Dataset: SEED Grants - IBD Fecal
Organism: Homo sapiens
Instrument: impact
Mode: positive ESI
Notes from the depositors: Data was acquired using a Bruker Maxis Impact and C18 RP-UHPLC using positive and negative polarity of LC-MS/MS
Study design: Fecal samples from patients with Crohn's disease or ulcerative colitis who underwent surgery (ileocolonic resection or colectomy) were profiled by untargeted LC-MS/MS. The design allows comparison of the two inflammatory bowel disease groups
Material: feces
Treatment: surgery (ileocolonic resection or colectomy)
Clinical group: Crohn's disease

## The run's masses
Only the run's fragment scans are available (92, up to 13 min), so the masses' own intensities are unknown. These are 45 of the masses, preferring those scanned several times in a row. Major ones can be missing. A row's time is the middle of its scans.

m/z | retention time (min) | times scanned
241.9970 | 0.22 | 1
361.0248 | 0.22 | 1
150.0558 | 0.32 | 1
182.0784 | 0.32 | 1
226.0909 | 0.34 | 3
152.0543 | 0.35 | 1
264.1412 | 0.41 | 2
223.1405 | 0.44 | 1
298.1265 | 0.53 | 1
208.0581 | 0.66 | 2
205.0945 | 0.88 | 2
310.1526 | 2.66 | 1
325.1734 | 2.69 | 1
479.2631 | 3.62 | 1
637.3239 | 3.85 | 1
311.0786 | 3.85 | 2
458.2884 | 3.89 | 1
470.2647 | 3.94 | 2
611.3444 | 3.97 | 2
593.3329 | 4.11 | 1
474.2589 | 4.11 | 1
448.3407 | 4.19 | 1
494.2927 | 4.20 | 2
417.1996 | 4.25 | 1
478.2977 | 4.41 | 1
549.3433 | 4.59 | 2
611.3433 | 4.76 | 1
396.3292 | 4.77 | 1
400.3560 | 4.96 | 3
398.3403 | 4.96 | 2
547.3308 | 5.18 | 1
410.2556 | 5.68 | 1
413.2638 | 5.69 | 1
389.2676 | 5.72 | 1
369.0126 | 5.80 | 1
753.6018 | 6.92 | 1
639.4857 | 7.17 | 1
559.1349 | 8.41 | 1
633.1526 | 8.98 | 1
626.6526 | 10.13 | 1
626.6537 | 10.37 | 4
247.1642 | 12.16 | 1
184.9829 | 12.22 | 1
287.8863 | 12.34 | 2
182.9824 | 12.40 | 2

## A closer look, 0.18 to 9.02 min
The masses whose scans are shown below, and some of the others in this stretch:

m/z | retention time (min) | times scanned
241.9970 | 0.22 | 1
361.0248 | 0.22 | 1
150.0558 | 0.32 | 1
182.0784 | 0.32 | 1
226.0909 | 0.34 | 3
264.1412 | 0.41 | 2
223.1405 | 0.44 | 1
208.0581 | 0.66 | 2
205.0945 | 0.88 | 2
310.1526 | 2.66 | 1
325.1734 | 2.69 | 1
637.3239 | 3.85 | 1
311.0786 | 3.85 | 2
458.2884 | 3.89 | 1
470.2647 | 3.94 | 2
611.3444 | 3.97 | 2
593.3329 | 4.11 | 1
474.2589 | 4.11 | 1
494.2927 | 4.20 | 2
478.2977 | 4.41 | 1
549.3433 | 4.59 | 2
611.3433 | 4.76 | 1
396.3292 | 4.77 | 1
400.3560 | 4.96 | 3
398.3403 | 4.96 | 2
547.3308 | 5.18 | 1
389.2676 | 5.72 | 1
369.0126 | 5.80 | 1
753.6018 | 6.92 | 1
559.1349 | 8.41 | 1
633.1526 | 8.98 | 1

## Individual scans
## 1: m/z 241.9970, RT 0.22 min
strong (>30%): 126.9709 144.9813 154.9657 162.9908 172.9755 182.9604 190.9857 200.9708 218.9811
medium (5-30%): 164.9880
Likely inorganic or metal-containing ion. (p = 0.80)

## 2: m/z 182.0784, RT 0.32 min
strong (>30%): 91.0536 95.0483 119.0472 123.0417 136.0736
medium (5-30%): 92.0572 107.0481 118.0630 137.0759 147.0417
C7H13NNaO3+; most likely C7H13NO3 as [M+Na]+. No structure assigned. Another ion of the same compound would help confirm this. (p = 0.80).
Peaks:
- 91.0536: C7H7+
- 95.0483: C6H7O+
- 107.0481: C7H7O+
- 118.0630: C6H9NNa+ (loss of CH2O2 + H2O)
- 119.0472: C6H8NaO+ (loss of CH5NO2)
- 123.0417: C5H8NaO2+ (loss of C2H5NO)
- 136.0736: C6H11NNaO+ (loss of CH2O2)

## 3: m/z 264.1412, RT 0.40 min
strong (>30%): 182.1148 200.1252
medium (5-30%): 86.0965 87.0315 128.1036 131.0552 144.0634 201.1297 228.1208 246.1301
Mass differences fit 2 H2O to 228.1208, CH2O2 + H2O to 200.1252. Small ions: 86.0965 C5H12N+. Formula: undetermined. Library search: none.

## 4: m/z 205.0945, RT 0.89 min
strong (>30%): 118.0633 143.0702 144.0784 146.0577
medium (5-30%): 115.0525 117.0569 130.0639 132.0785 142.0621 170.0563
C9H14N2NaO2+; most likely C9H14N2O2 as [M+Na]+. No structure assigned. Another ion of the same compound would help confirm this. (p = 0.81).
Peaks:
- 118.0633: C6H9NNa+ (loss of C3H5NO2)
- 130.0639: C9H8N+
- 132.0785: C7H11NNa+ (loss of C2H3NO2)
- 142.0621: C8H9NNa+ (loss of CH5NO2)
- 144.0784: C8H11NNa+ (loss of CH3NO2)
- 146.0577: C7H9NNaO+ (loss of C2H5NO)

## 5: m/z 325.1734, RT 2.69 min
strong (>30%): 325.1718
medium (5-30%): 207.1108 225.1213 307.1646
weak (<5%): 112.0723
Ion formula probably C14H26N2NaO5+. (p = 0.60).
Possible structures for C14H26N2O5 [M+Na]+ (probability):
- CC(NC(=O)CCCCCNC(=O)OC(C)(C)C)C(=O)O 0.11
- not listed 0.89
Peaks:
- 112.0723: C4H11NNaO+
- 307.1646: C14H24N2NaO4+ (loss of H2O)
- 325.1718: precursor

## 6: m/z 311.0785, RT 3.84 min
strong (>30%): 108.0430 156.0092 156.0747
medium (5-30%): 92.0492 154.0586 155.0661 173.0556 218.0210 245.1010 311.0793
Likely Sulfadimethoxine, COc1cc(NS(=O)(=O)c2ccc(N)cc2)nc(OC)n1 (C12H14N4O4S, [M+H]+). Much of the strong signal is not assigned to this ion.

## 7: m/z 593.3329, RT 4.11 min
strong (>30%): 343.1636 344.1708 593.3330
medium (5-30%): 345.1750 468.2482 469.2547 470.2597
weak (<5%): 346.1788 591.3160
C33H45N4O6+; most likely C33H44N4O6 as [M+H]+. No structure assigned. (p = 0.73). Class: Tetrapyrroles and derivatives.
Possible structures for C33H44N4O6 [M+H]+ (probability):
- CCC1=C(C)C(Cc2[nH]c(C=C3N=C(CC4NC(=O)C(C)C4CC)C(C)=C3CCC(=O)O)c(CCC(=O)O)c2C)NC1=O (in silico) 0.16
- not listed 0.84
Peaks:
- 343.1636: C19H23N2O4+
- 469.2547: C28H37O6+
- 593.3330: precursor

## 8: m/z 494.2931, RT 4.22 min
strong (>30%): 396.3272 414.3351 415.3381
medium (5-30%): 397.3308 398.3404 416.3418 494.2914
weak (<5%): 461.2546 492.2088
C27H44NO5S+; most likely C27H43NO5S as [M+H]+. No structure assigned. (p = 0.81).
Peaks:
- 396.3272: C27H42NO+ (loss of H2O4S)
- 398.3404: C27H44NO+ (loss of O4S)
- 414.3351: C27H44NO2+ (loss of SO3)
- 494.2914: precursor

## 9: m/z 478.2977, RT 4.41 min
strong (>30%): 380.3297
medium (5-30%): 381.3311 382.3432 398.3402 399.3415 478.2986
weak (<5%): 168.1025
Ion formula probably C27H44NO4S+. (p = 0.63). Class: Steroids and steroid derivatives.
Peaks:
- 380.3297: C27H42N+ (loss of H2O4S)
- 382.3432: C27H44N+ (loss of O4S)
- 398.3402: C27H44NO+ (loss of SO3)
- 478.2986: precursor

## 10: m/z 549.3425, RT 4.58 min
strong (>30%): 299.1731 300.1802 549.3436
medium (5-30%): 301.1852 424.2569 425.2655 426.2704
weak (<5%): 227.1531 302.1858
C32H45N4O4+; most likely C32H44N4O4 as [M+H]+. No structure assigned. (p = 0.89). Class: Tetrapyrroles and derivatives. A better scan would help confirm this.
Peaks:
- 424.2569: C25H34N3O3+
- 425.2655: C27H37O4+

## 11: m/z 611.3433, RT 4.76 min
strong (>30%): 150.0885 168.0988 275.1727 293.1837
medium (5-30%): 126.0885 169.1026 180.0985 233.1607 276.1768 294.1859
C33H47N4O7+; most likely C33H46N4O7 as [M+H]+. No structure assigned. (p = 0.85).
Peaks:
- 168.0988: C4H14N3O4+
- 180.0985: C5H14N3O4+
- 233.1607: C9H21N4O3+

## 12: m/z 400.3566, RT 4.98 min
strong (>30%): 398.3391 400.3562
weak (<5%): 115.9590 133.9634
Ion formula probably C27H46NO+. A better scan would help confirm this.

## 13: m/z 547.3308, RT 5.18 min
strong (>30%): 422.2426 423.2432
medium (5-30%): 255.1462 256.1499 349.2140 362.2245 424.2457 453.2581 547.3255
C32H43N4O4+; most likely C32H42N4O4 as [M+H]+. No structure assigned. (p = 0.80). Class: Tetrapyrroles and derivatives.
Peaks:
- 362.2245: C23H28N3O+
- 422.2426: C25H32N3O3+
- 547.3255: precursor

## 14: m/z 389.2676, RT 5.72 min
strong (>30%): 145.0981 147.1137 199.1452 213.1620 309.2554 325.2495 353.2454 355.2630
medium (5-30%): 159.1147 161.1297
Composition C24H37O4+; not identified further. Another ion of the same compound would help confirm this. Much of the strong signal is not assigned to this ion.

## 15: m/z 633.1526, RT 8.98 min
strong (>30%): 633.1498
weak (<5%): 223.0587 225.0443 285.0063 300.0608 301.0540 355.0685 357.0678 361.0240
Likely siloxane background ion. A better scan would help confirm this. (p = 0.93)

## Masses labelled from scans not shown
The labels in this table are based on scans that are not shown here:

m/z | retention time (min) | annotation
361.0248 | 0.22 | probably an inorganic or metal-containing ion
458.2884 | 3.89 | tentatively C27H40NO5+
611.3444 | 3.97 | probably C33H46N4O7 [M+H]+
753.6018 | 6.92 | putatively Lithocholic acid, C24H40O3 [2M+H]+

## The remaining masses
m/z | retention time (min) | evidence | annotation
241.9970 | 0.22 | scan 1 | probably an inorganic or metal-containing ion
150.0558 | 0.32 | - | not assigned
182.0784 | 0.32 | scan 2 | probably C7H13NO3 [M+Na]+
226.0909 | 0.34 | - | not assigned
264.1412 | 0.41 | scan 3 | not assigned
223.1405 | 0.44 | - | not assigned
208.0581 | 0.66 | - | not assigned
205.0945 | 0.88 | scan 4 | probably C9H14N2O2 [M+Na]+
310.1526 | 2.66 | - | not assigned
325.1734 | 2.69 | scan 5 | tentatively C14H26N2NaO5+
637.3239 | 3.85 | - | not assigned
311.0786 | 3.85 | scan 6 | likely Sulfadimethoxine, C12H14N4O4S [M+H]+ (the spectrum may be mixed), often an added standard
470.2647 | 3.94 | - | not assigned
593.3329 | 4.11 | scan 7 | probably C33H44N4O6 [M+H]+
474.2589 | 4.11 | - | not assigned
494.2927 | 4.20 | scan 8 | probably C27H43NO5S [M+H]+
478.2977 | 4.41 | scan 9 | tentatively C27H44NO4S+
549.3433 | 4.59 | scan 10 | probably C32H44N4O4 [M+H]+
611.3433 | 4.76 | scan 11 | probably C33H46N4O7 [M+H]+
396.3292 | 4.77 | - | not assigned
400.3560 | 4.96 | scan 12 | tentatively C27H46NO+
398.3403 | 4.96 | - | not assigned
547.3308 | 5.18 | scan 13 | probably C32H42N4O4 [M+H]+
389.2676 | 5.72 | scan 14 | probably C24H37O4+ (the spectrum may be mixed)
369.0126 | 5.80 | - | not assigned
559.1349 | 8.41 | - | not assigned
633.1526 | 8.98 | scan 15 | probably a siloxane background ion